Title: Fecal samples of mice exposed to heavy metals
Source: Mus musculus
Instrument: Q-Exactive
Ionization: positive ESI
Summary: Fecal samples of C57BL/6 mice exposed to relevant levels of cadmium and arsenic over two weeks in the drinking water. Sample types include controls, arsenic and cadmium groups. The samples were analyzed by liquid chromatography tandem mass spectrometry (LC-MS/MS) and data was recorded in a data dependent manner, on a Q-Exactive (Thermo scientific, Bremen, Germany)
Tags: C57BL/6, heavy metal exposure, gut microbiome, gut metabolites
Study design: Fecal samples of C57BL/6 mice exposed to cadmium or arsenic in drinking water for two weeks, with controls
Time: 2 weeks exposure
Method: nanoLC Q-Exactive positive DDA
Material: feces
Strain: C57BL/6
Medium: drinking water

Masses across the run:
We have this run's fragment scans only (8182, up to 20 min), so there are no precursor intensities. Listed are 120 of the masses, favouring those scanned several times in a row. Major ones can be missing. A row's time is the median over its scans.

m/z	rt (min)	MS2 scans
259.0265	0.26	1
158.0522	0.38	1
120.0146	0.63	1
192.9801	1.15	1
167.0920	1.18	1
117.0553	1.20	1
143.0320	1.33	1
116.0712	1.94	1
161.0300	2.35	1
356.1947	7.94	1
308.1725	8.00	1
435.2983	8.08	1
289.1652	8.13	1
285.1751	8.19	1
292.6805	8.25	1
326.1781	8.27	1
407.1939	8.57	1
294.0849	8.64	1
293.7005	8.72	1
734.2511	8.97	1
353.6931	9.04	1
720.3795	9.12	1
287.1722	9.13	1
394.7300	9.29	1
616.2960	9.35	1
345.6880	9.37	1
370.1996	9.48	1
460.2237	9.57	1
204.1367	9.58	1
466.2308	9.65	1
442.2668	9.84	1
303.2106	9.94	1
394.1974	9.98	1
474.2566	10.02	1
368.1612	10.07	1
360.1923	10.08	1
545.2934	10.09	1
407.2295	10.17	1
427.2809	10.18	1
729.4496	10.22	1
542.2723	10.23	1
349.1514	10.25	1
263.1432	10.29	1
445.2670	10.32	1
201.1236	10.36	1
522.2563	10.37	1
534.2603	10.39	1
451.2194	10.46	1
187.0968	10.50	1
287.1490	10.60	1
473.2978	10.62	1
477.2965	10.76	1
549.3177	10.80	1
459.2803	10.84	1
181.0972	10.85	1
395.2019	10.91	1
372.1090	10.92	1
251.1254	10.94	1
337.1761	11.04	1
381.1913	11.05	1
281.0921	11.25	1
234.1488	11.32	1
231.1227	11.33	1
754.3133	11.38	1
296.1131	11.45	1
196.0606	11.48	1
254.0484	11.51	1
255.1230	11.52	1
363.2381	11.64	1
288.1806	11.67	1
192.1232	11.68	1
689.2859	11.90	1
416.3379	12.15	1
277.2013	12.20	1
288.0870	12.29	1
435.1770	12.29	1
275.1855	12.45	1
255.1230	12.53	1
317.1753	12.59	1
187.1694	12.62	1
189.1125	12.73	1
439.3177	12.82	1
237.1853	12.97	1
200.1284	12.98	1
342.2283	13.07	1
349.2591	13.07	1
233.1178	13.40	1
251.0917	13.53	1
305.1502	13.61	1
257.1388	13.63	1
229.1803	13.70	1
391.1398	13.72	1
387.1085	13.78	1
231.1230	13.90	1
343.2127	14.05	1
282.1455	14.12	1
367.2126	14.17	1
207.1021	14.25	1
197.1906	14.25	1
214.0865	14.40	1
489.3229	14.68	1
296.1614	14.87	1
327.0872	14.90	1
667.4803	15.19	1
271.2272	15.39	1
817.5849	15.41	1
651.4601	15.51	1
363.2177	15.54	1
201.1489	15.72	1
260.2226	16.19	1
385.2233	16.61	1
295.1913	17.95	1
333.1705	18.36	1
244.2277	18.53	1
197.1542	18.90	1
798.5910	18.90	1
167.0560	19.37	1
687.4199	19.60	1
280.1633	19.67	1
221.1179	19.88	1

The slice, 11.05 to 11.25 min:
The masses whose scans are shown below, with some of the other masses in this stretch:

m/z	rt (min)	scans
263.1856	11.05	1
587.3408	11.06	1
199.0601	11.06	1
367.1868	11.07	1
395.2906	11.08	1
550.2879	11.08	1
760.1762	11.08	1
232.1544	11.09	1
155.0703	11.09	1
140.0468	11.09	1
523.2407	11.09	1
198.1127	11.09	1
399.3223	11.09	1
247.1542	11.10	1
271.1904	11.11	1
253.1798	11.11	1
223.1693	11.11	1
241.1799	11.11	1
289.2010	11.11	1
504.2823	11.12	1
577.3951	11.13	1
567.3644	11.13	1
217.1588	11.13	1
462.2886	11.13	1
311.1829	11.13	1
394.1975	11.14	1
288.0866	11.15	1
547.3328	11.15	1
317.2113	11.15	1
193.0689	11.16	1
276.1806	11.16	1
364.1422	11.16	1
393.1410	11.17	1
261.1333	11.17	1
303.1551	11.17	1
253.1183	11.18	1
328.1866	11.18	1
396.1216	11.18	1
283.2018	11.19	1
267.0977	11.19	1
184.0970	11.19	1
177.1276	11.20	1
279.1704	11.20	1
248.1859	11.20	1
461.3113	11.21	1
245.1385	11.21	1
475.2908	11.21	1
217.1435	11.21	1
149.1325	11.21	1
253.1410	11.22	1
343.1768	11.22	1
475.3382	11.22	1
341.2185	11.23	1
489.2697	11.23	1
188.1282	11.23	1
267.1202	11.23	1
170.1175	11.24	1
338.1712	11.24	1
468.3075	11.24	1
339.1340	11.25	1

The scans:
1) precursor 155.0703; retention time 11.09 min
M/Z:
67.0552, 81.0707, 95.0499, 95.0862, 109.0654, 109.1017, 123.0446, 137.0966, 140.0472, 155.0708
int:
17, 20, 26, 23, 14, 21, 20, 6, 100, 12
Ion formula C8H11O3+; adduct and structure open. Estimated probability 1.00.
Peak assignments:
155.0708 C8H11O3+ precursor
140.0472 C7H8O3+•
123.0446 C7H7O2+ (loss of CH4O)
109.0654 C7H9O+ (loss of CH2O2)
95.0499 C6H7O+ (loss of C2H4O2)
81.0707 C6H9+ (loss of C2H2O3)
67.0552 C5H7+ (loss of C3H4O3)

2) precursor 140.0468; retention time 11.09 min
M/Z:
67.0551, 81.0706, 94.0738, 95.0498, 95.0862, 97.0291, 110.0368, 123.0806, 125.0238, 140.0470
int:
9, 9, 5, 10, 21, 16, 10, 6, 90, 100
Precursor loses CH2O to 110.0368. Candidate ion formulas, none certain: C3H11NO3P+, score 0.51.

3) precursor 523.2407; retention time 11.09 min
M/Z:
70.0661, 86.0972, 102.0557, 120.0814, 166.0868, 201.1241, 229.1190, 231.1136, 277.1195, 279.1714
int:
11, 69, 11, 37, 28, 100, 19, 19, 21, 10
Ion formula C24H35N4O9+; adduct and structure open. Estimated probability 1.00. Class: Polypeptides.
Peak assignments:
279.1714 C15H23N2O3+
277.1195 C14H17N2O4+
231.1136 C13H15N2O2+
229.1190 C10H17N2O4+
201.1241 C9H17N2O3+
166.0868 C9H12NO2+
120.0814 C8H10N+
102.0557 C4H8NO2+
86.0972 C5H12N+
70.0661 C4H8N+

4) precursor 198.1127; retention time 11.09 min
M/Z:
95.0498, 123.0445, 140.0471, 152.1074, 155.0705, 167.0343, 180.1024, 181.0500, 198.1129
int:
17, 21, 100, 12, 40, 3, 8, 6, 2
Ion formula C10H16NO3+; adduct and structure open. Estimated probability 1.00.
Peak assignments:
198.1129 C10H16NO3+ precursor
180.1024 C10H14NO2+ (loss of H2O)
155.0705 C8H11O3+ (loss of C2H5N)
152.1074 C9H14NO+ (loss of CH2O2)
140.0471 C7H8O3+•
123.0445 C7H7O2+ (loss of C3H9NO)
95.0498 C6H7O+ (loss of C4H9NO2)

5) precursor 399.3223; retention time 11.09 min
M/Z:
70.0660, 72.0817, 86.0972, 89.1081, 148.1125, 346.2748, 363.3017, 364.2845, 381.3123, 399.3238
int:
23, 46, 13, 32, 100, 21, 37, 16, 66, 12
Tentative composition C22H43N2O4+. Estimated probability 0.83.
Peak assignments:
399.3238 C22H43N2O4+ precursor
381.3123 C22H41N2O3+ (loss of H2O)
363.3017 C22H39N2O2+ (loss of 2 H2O)
346.2748 C22H36NO2+ (loss of 2 H2O + NH3)
148.1125 C10H14N+
89.1081 C4H13N2+
86.0972 C5H12N+
72.0817 C4H10N+
70.0660 C4H8N+

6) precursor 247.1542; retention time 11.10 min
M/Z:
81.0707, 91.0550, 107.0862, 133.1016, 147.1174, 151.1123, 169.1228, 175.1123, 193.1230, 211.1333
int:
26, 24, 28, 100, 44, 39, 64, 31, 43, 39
C12H23O5+; most likely C12H22O5 as [M+H]+. No structure assigned. Estimated probability 0.90.
Peak assignments:
211.1333 C12H19O3+ (loss of 2 H2O)
193.1230 C12H17O2+ (loss of 3 H2O)
175.1123 C12H15O+
169.1228 C10H17O2+ (loss of C2H6O3)
151.1123 C10H15O+
147.1174 C11H15+
133.1016 C10H13+
107.0862 C8H11+
91.0550 C7H7+
81.0707 C6H9+ (loss of C6H14O5)

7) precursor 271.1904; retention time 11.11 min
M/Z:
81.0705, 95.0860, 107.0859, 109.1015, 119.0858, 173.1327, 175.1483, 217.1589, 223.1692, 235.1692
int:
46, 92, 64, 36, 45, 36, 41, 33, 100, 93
C15H27O4+; most likely C15H26O4 as [M+H]+. No structure assigned. Estimated probability 0.90.
Peak assignments:
217.1589 C15H21O+ (loss of 3 H2O)
175.1483 C13H19+
173.1327 C13H17+
119.0858 C9H11+
109.1015 C8H13+ (loss of C7H14O4)
107.0859 C8H11+ (loss of C7H16O4)
95.0860 C7H11+ (loss of C8H16O4)
81.0705 C6H9+ (loss of C9H18O4)
Possible structures for C15H26O4 [M+H]+ (probability):
CC1CCC2C(C)(C)CC(C)(CO)C2(O)C1C(=O)O, p=5%
CC1(CO)C(O)CCC2(C)C1CCCC21OCCO1, p=5%
other, p=90%

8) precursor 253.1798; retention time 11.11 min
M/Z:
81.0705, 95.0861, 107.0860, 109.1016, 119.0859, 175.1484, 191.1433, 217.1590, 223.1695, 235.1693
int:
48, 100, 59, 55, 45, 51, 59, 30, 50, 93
Ion formula C15H25O3+; adduct and structure open. Estimated probability 1.00.
Peak assignments:
223.1695 C14H23O2+ (loss of CH2O)
217.1590 C15H21O+ (loss of 2 H2O)
191.1433 C13H19O+ (loss of C2H6O2)
175.1484 C13H19+ (loss of C2H6O3)
119.0859 C9H11+ (loss of C6H14O3)
109.1016 C8H13+ (loss of C7H12O3)
107.0860 C8H11+ (loss of C7H14O3)
95.0861 C7H11+ (loss of C8H14O3)
81.0705 C6H9+ (loss of C9H16O3)

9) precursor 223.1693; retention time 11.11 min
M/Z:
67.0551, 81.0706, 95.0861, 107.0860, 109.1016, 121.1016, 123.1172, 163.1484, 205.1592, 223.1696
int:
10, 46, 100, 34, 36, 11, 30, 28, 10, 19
Ion formula C14H23O2+; adduct and structure open. Estimated probability 1.00.
Peak assignments:
223.1696 C14H23O2+ precursor
205.1592 C14H21O+ (loss of H2O)
163.1484 C12H19+ (loss of C2H4O2)
123.1172 C9H15+ (loss of C5H8O2)
121.1016 C9H13+ (loss of C5H10O2)
109.1016 C8H13+ (loss of C6H10O2)
107.0860 C8H11+ (loss of C6H12O2)
95.0861 C7H11+ (loss of C7H12O2)
81.0706 C6H9+ (loss of C8H14O2)
67.0551 C5H7+ (loss of C9H16O2)

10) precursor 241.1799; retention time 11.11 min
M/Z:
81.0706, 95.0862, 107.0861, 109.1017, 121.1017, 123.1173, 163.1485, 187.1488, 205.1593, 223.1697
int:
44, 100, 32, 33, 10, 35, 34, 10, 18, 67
C14H25O3+; most likely C14H24O3 as [M+H]+. No structure assigned. Estimated probability 0.71.
Peak assignments:
223.1697 C14H23O2+ (loss of H2O)
205.1593 C14H21O+ (loss of 2 H2O)
187.1488 C14H19+ (loss of 3 H2O)
163.1485 C12H19+ (loss of C2H6O3)
123.1173 C9H15+ (loss of C5H10O3)
121.1017 C9H13+ (loss of C5H12O3)
109.1017 C8H13+ (loss of C6H12O3)
107.0861 C8H11+ (loss of C6H14O3)
95.0862 C7H11+ (loss of C7H14O3)
81.0706 C6H9+ (loss of C8H16O3)

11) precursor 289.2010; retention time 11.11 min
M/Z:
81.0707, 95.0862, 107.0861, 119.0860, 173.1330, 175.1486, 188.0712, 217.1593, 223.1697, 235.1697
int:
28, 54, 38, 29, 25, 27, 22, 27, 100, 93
Precursor loses 3 H2O to 235.1697. Small ions: 173.1330 C13H17+, 107.0861 C8H11+, 95.0862 C7H11+, 81.0707 C6H9+.

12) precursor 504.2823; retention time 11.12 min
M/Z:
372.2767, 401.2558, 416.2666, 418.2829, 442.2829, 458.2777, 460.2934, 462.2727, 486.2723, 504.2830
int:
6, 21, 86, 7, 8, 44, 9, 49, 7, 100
Tentative composition C25H38N5O6+. The call may need more than this one scan. Estimated probability 0.51.
Peak assignments:
504.2830 C25H38N5O6+ precursor
486.2723 C25H36N5O5+ (loss of H2O)
462.2727 C23H36N5O5+ (loss of C2H2O)
460.2934 C24H38N5O4+ (loss of CO2)
458.2777 C24H36N5O4+ (loss of CH2O2)
442.2829 C24H36N5O3+ (loss of CH2O3)
418.2829 C22H36N5O3+ (loss of C3H2O3)
416.2666 C22H34N5O3+ (loss of C3H4O3)
401.2558 C22H33N4O3+ (loss of C3H5NO3)
Possible structures for C25H37N5O6 [M+H]+ (probability):
O=C(O)C1CCCN1C(=O)C1CCCN1C(=O)C1CCCN1C(=O)C1CCCN1C(=O)C1CCCN1, p=34%
other, p=66%

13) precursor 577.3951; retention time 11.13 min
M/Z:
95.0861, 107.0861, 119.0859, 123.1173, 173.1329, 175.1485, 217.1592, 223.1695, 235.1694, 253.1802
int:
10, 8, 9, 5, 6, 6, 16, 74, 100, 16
Candidate ion formulas, none certain: C30H57O10+, score 0.69. The first would be C30H56O10 as [M+H]+. Assuming C30H57O10+: assigned ions: 253.1802 C15H25O3+, 235.1694 C15H23O2+, 223.1695 C14H23O2+, 217.1592 C15H21O+, 175.1485 C13H19+, 173.1329 C13H17+, 123.1173 C9H15+, 119.0859 C9H11+, 107.0861 C8H11+, 95.0861 C7H11+.

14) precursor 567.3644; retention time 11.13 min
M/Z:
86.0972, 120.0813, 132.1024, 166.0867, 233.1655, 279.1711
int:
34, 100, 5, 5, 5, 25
Small ions: 120.0813 C8H10N+, 86.0972 C5H12N+. Often a marker: 120.0813 (phenylalanine immonium), 86.0972 (leucine or isoleucine immonium); isomers are possible. Candidate ion formulas, none certain: C30H51N2O8+, score 0.29.

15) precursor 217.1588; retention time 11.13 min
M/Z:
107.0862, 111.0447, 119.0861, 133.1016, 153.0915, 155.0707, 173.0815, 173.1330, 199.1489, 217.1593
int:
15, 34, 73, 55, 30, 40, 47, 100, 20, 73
Ion formula C15H21O+; adduct and structure open. Estimated probability 1.00.
Peak assignments:
217.1593 C15H21O+ precursor
199.1489 C15H19+ (loss of H2O)
173.1330 C13H17+ (loss of C2H4O)
133.1016 C10H13+ (loss of C5H8O)
119.0861 C9H11+ (loss of C6H10O)
107.0862 C8H11+ (loss of C7H10O)

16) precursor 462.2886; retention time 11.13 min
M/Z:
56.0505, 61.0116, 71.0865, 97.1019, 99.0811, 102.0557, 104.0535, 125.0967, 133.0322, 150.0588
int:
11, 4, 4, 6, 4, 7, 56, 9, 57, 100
Tentative composition C23H44NO6S+. Estimated probability 0.72.
Peak assignments:
150.0588 C5H12NO2S+
133.0322 C5H9O2S+
125.0967 C8H13O+
104.0535 C4H10NS+
102.0557 C4H8NO2+
97.1019 C7H13+
61.0116 C2H5S+
56.0505 C3H6N+

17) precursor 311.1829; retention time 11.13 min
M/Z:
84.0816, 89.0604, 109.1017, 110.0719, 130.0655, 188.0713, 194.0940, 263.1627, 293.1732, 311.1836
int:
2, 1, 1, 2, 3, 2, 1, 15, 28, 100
Tentative composition C15H28NaO5+. The call may need more than this one scan. Estimated probability 0.63.
Peak assignments:
311.1836 C15H28NaO5+ precursor
293.1732 C15H26NaO4+ (loss of H2O)
263.1627 C14H24NaO3+ (loss of CH4O2)
109.1017 C8H13+
89.0604 C4H9O2+

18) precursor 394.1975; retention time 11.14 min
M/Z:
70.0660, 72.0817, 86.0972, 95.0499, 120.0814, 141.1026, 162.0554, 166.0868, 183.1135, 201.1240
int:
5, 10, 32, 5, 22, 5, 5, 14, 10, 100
[M+H]+ of C19H27N3O6; a weak lead is Asp-Ile-Phe, CCC(C)C(NC(=O)C(N)CC(=O)O)C(=O)NC(Cc1ccccc1)C(=O)O or something close to it. Estimated probability 0.53. Class: Polypeptides.
Peak assignments:
201.1240 C9H17N2O3+ (loss of C10H11NO3)
183.1135 C9H15N2O2+
166.0868 C9H12NO2+
162.0554 C9H8NO2+
141.1026 C7H13N2O+
120.0814 C8H10N+
95.0499 C6H7O+
86.0972 C5H12N+
72.0817 C4H10N+
70.0660 C4H8N+
Possible structures for C19H27N3O6 [M+H]+ (probability):
Asp-Ile-Phe, CCC(C)C(NC(=O)C(N)CC(=O)O)C(=O)NC(Cc1ccccc1)C(=O)O, p=31%
Asp-Leu-Phe, CC(C)CC(NC(=O)C(N)CC(=O)O)C(=O)NC(Cc1ccccc1)C(=O)O, p=7%
other, p=62%

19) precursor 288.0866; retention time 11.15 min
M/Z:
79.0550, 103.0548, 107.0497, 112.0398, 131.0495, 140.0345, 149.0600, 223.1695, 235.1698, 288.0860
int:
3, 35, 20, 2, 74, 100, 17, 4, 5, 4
C15H14NO5+; most likely C15H13NO5 as [M+H]+. No structure assigned. Estimated probability 0.95.
Peak assignments:
288.0860 C15H14NO5+ precursor
149.0600 C9H9O2+ (loss of C6H5NO3)
140.0345 C6H6NO3+ (loss of C9H8O2)
131.0495 C9H7O+ (loss of C6H7NO4)
107.0497 C7H7O+ (loss of C8H7NO4)
103.0548 C8H7+ (loss of C7H7NO5)
Possible structures for C15H13NO5 [M+H]+ (probability):
O=C(OC(Cc1ccccc1)C(=O)O)c1cccnc1O (in silico), p=17%
O=C(O)c1ccc(=O)n(C(Cc2ccccc2)C(=O)O)c1, p=10%
other, p=73%

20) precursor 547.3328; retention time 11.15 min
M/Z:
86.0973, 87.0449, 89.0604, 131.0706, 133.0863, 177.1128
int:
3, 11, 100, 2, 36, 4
Likely dodecaethylene glycol, OCCOCCOCCOCCOCCOCCOCCOCCOCCOCCOCCOCCO (C24H50O13, [M+H]+). Estimated probability 0.84. Class: Organooxygen compounds.
Peak assignments:
133.0863 C6H13O3+ (piece *CCOCCOCCO)
89.0604 C4H9O2+ (piece *CCOCCO)
87.0449 C4H7O2+
Possible structures for C24H50O13 [M+H]+ (probability):
dodecaethylene glycol, OCCOCCOCCOCCOCCOCCOCCOCCOCCOCCOCCOCCO, p=84%
other, p=16%

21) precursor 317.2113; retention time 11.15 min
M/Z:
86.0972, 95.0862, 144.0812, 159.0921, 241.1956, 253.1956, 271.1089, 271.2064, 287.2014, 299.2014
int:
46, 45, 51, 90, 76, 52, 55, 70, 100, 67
Precursor loses H2O to 299.2014, CH2O to 287.2014, CH2O2 to 271.2064, CH2O2 + H2O to 253.1956. Small ions: 95.0862 C7H11+, 86.0972 C5H12N+. Often a marker: 86.0972 (leucine or isoleucine immonium); isomers are possible.

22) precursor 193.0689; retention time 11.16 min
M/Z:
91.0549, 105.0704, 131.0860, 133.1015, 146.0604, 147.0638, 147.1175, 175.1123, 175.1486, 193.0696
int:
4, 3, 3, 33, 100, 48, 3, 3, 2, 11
Reads as siloxane background ion. Estimated probability 0.95.

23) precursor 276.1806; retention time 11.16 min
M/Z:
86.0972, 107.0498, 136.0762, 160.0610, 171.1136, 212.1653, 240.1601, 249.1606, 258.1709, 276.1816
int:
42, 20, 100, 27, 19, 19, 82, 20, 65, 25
C13H26NO5+; most likely C13H25NO5 as [M+H]+. No structure assigned. Estimated probability 0.85.
Peak assignments:
276.1816 C13H26NO5+ precursor
258.1709 C13H24NO4+ (loss of H2O)
240.1601 C13H22NO3+ (loss of 2 H2O)
212.1653 C12H22NO2+ (loss of CH2O2 + H2O)
160.0610 C6H10NO4+ (loss of C7H16O)
136.0762 C8H10NO+
107.0498 C7H7O+
86.0972 C5H12N+ (loss of C8H14O5)

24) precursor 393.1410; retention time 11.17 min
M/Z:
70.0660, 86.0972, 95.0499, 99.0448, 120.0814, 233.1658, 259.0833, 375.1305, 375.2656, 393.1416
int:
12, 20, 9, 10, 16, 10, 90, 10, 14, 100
[M+H]+ of C17H20N4O7; a weak lead is COc1cc2c(cc1C)nc1c(=O)[nH]c(=O)nc-1n2CC(O)C(O)C(O)CO or something close to it. Estimated probability 0.50. Class: Pteridines and derivatives.
Peak assignments:
393.1416 C17H21N4O7+ precursor
375.1305 C17H19N4O6+ (loss of H2O)
233.1658 C14H21N2O+ (loss of C3N2O6)
120.0814 C8H10N+
99.0448 C5H7O2+
95.0499 C6H7O+
86.0972 C5H12N+
70.0660 C4H8N+

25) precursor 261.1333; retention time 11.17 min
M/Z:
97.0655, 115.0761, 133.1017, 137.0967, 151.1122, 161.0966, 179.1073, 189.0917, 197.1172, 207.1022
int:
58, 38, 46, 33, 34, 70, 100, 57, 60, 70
Precursor loses 3 H2O to 207.1022, CH2O2 + H2O to 197.1172, C6H10O4 to 115.0761. Small ions: 137.0967 C9H13O+, 133.1017 C10H13+, 115.0761 C6H11O2+, 97.0655 C6H9O+.

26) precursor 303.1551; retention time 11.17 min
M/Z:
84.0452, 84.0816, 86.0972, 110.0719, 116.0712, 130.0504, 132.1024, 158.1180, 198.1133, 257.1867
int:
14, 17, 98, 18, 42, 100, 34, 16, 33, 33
Small ions: 132.1024 C6H14NO2+, 130.0504 C5H8NO3+, 116.0712 C5H10NO2+, 110.0719 C5H8N3+, 86.0972 C5H12N+, 84.0816 C5H10N+, 84.0452 C4H6NO+. Often a marker: 110.0719 (histidine immonium), 86.0972 (leucine or isoleucine immonium), 84.0816 (lysine or pipecolate immonium); isomers are possible.

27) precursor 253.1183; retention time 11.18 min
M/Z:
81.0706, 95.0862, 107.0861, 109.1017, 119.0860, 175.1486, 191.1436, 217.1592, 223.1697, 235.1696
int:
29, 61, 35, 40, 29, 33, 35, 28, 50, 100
Small ions: 119.0860 C9H11+, 109.1017 C8H13+, 107.0861 C8H11+, 95.0862 C7H11+, 81.0706 C6H9+.

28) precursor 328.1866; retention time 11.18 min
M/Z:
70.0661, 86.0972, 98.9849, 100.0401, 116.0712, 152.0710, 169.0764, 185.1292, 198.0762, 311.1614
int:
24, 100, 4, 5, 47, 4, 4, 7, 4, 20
C15H26N3O5+; most likely C15H25N3O5 as [M+H]+. No structure assigned. Estimated probability 0.91.
Peak assignments:
311.1614 C15H23N2O5+ (loss of NH3)
185.1292 C9H17N2O2+ (loss of C6H9NO3)
152.0710 C8H10NO2+ (loss of C7H16N2O3)
116.0712 C5H10NO2+
100.0401 C4H6NO2+
86.0972 C5H12N+
70.0661 C4H8N+

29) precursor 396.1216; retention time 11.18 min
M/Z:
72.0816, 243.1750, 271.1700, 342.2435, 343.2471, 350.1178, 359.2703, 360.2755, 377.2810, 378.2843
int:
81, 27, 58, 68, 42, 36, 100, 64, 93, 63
Precursor loses CH2O2 to 350.1178. Small ions: 72.0816 C4H10N+.

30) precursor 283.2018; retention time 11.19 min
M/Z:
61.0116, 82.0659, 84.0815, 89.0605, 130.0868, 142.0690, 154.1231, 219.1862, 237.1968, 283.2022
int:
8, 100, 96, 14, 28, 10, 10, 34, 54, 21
Ion formula C15H27N2O3+; adduct and structure open. Estimated probability 0.96. Class: Carboxylic acids and derivatives.
Peak assignments:
283.2022 C15H27N2O3+ precursor
237.1968 C14H25N2O+ (loss of CH2O2)
219.1862 C14H23N2+ (loss of CH2O2 + H2O)
154.1231 C9H16NO+ (loss of C6H11NO2)
130.0868 C6H12NO2+ (loss of C9H15NO)
84.0815 C5H10N+ (loss of C10H17NO3)
82.0659 C5H8N+

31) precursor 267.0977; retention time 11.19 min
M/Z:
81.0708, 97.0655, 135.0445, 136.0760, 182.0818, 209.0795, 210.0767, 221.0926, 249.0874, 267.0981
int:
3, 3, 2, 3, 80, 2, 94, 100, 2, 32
C12H15N2O5+; most likely C12H14N2O5 as [M+H]+. No structure assigned. Estimated probability 0.94. Class: Carboxylic acids and derivatives.
Peak assignments:
267.0981 C12H15N2O5+ precursor
221.0926 C11H13N2O3+ (loss of CH2O2)
210.0767 C10H12NO4+ (loss of C2H3NO)
182.0818 C9H12NO3+ (loss of C3H3NO2)
Possible structures for C12H14N2O5 [M+H]+ (probability):
O=C(O)CCCc1ccc(C(=O)NCC(=O)O)nc1 (in silico), p=19%
other, p=81%

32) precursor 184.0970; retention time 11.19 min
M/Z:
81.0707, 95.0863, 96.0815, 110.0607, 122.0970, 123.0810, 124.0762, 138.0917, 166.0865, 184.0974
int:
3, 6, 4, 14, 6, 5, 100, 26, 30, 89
C9H14NO3+; most likely C9H13NO3 as [M+H]+. No structure assigned. Estimated probability 0.90.
Peak assignments:
184.0974 C9H14NO3+ precursor
166.0865 C9H12NO2+ (loss of H2O)
138.0917 C8H12NO+ (loss of CH2O2)
124.0762 C7H10NO+ (loss of C2H4O2)
123.0810 C8H11O+ (loss of CH3NO2)
122.0970 C8H12N+ (loss of CH2O3)
110.0607 C6H8NO+ (loss of C3H6O2)
95.0863 C7H11+ (loss of C2H3NO3)
Possible structures for C9H13NO3 [M+H]+ (probability):
CC1(C)OC(=O)C2C(=O)NCCC21, p=7%
O=C(O)CC12CCCN1C(=O)CC2 (in silico), p=4%
other, p=89%

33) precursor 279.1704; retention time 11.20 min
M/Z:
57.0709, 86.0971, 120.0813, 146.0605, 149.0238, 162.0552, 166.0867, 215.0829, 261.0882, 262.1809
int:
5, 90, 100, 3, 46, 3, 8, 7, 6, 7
C15H23N2O3+; most likely C15H22N2O3 as [M+H]+. No structure assigned. Estimated probability 0.93. Class: Carboxylic acids and derivatives.
Peak assignments:
166.0867 C9H12NO2+ (loss of C6H11NO)
149.0238 C8H5O3+ (loss of C7H18N2)
120.0813 C8H10N+ (loss of C7H13NO3)
86.0971 C5H12N+ (loss of C10H11NO3)
57.0709 C4H9+
Possible structures for C15H22N2O3 [M+H]+ (probability):
H-Leu-Phe-OH, CC(C)CC(N)C(=O)NC(Cc1ccccc1)C(=O)O, p=12%
H-Phe-Leu-OH, CC(C)CC(NC(=O)C(N)Cc1ccccc1)C(=O)O, p=6%
H-Ile-Phe, CCC(C)C(N)C(=O)NC(Cc1ccccc1)C(=O)O, p=5%
Phenylalanylisoleucine, CCC(C)C(NC(=O)C(N)Cc1ccccc1)C(=O)O, p=3%
other, p=74%

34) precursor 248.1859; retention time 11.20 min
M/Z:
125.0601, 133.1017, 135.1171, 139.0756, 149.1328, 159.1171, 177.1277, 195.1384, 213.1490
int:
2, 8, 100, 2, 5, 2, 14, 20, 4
Ion formula C12H26NO4+; adduct and structure open. Estimated probability 0.99.
Peak assignments:
195.1384 C12H19O2+ (loss of 2 H2O + NH3)
177.1277 C12H17O+
149.1328 C11H17+
135.1171 C10H15+
133.1017 C10H13+

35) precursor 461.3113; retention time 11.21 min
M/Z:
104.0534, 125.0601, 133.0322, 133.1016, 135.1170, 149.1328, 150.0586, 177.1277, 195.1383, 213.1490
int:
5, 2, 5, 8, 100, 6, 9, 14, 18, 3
Tentative composition C24H45O8+. Estimated probability 0.72.
Peak assignments:
195.1383 C12H19O2+
177.1277 C12H17O+
149.1328 C11H17+
135.1170 C10H15+
133.1016 C10H13+

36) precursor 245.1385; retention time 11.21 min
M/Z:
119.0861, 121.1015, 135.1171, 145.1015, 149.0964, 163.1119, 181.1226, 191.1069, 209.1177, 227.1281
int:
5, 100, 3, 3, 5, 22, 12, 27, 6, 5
C12H21O5+; most likely C12H20O5 as [M+H]+. No structure assigned. Estimated probability 0.99.
Peak assignments:
227.1281 C12H19O4+ (loss of H2O)
209.1177 C12H17O3+ (loss of 2 H2O)
191.1069 C12H15O2+ (loss of 3 H2O)
181.1226 C11H17O2+ (loss of CH2O2 + H2O)
163.1119 C11H15O+
149.0964 C10H13O+
121.1015 C9H13+ (loss of C3H8O5)
119.0861 C9H11+

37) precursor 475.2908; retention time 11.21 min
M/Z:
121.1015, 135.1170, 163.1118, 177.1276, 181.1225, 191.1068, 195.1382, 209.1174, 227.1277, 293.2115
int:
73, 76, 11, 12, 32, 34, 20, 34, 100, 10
Tentative composition C24H43O9+. This ion alone may not settle the call. Estimated probability 0.60.
Peak assignments:
293.2115 C18H29O3+ (loss of C6H14O6)
195.1382 C12H19O2+
191.1068 C12H15O2+
181.1225 C11H17O2+
177.1276 C12H17O+
163.1118 C11H15O+
135.1170 C10H15+
121.1015 C9H13+

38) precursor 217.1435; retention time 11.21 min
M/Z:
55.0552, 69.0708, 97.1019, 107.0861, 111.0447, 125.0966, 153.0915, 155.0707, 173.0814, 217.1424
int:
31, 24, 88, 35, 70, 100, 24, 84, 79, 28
[M+H]+ of C11H20O4; a weak lead is 10-Methoxy-10-oxodecanoic acid, COC(=O)CCCCCCCCC(=O)O or something close to it. Estimated probability 0.52.
Peak assignments:
217.1424 C11H21O4+ precursor
173.0814 C8H13O4+ (loss of C3H8)
155.0707 C8H11O3+
153.0915 C9H13O2+
125.0966 C8H13O+ (loss of C3H8O3)
111.0447 C6H7O2+
107.0861 C8H11+
97.1019 C7H13+ (loss of C4H8O4)
69.0708 C5H9+ (loss of C6H12O4)
55.0552 C4H7+ (loss of C7H14O4)

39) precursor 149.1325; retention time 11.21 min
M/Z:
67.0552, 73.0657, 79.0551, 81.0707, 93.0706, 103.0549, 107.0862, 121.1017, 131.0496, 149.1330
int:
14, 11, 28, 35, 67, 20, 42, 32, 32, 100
Ion formula C11H17+; adduct and structure open. Estimated probability 1.00.
Peak assignments:
149.1330 C11H17+ precursor
121.1017 C9H13+ (loss of C2H4)
107.0862 C8H11+ (loss of C3H6)
93.0706 C7H9+ (loss of C4H8)
81.0707 C6H9+ (loss of C5H8)
79.0551 C6H7+ (loss of C5H10)
67.0552 C5H7+ (loss of C6H10)

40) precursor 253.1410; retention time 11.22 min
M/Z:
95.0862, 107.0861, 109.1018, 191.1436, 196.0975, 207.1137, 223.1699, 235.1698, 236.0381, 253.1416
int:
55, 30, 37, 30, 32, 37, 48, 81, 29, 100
Tentative composition C12H22NaO4+. This ion alone may not settle the call.

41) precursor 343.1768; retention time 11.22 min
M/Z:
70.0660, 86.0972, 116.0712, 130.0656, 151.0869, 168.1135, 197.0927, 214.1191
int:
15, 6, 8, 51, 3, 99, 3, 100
C18H23N4O3+; most likely C18H22N4O3 as [M+H]+. No structure assigned. Estimated probability 0.74.
Peak assignments:
214.1191 C9H16N3O3+ (loss of C9H7N)
168.1135 C8H14N3O+ (loss of C10H9NO2)
130.0656 C9H8N+
116.0712 C5H10NO2+
86.0972 C5H12N+
70.0660 C4H8N+

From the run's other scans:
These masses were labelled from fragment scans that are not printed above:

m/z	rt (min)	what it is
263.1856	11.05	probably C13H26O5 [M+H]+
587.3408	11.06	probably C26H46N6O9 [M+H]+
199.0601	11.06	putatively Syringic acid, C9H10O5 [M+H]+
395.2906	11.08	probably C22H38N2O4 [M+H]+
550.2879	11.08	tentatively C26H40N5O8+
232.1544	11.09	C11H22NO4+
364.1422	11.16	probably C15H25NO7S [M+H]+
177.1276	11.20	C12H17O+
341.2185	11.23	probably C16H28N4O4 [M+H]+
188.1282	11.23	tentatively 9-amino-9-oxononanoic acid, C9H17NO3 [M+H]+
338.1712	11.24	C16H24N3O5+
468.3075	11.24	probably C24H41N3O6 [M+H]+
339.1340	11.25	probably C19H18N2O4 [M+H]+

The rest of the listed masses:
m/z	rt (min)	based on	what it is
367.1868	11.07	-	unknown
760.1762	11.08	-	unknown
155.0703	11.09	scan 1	C8H11O3+
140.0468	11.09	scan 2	unknown
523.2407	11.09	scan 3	C24H35N4O9+
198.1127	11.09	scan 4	C10H16NO3+
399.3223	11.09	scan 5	tentatively C22H43N2O4+
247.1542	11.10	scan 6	probably C12H22O5 [M+H]+
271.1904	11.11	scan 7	probably C15H26O4 [M+H]+
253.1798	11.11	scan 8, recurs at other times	C15H25O3+ (perhaps background, or a peak's tail)
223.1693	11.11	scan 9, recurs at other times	C14H23O2+ (perhaps background, or a peak's tail)
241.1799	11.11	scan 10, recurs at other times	probably C14H24O3 [M+H]+ (perhaps background, or a peak's tail)
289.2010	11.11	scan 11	unknown
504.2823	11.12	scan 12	tentatively C25H38N5O6+
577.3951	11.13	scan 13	unknown
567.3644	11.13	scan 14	unknown
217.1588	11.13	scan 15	C15H21O+
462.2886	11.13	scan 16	tentatively C23H44NO6S+
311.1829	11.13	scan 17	tentatively C15H28NaO5+
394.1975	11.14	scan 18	tentatively Asp-Ile-Phe or an isomer, C19H27N3O6 [M+H]+
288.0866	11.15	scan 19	probably C15H13NO5 [M+H]+
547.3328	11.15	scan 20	likely dodecaethylene glycol, C24H50O13 [M+H]+, usually a lab contaminant
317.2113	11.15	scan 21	unknown
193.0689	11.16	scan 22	probably a siloxane background ion
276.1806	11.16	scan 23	probably C13H25NO5 [M+H]+
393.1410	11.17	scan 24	tentatively COc1cc2c(cc1C)nc1c(=O)[nH]c(=O)nc-1n2CC(O)C(O)C(O)CO or an isomer, C17H20N4O7 [M+H]+
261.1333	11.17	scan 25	unknown
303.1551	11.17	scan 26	unknown
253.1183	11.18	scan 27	unknown
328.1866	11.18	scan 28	probably C15H25N3O5 [M+H]+
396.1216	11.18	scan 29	unknown
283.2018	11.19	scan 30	C15H27N2O3+
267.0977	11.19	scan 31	probably C12H14N2O5 [M+H]+
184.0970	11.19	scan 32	probably C9H13NO3 [M+H]+
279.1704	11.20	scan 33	probably C15H22N2O3 [M+H]+
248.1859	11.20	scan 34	C12H26NO4+
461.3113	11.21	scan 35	tentatively C24H45O8+
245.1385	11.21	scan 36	probably C12H20O5 [M+H]+
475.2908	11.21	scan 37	tentatively C24H43O9+
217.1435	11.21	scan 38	tentatively 10-Methoxy-10-oxodecanoic acid or an isomer, C11H20O4 [M+H]+, usually a lab contaminant
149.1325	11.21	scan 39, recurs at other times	C11H17+ (perhaps background, or a peak's tail)
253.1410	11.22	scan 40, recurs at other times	tentatively C12H22NaO4+ (perhaps background, or a peak's tail)
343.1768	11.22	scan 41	probably C18H22N4O3 [M+H]+
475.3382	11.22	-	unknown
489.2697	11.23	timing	probably [2M+H]+ of the molecule that gives 245.1385 (C12H20O5)
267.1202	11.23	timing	probably [M+Na]+ of the molecule that gives 245.1385 (C12H20O5)
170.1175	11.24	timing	probably [M+H-H2O]+ of the molecule that gives 188.1282 (tentatively 9-amino-9-oxononanoic acid)

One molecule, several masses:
- At 11.21 min, 3 masses probably come from one molecule, C12H20O5: 245.1385 [M+H]+, 267.1202 [M+Na]+ and 489.2697 [2M+H]+.
- At 11.23 min, 2 masses probably come from one molecule, tentatively 9-amino-9-oxononanoic acid (C9H17NO3): 188.1282 [M+H]+ and 170.1175 [M+H-H2O]+.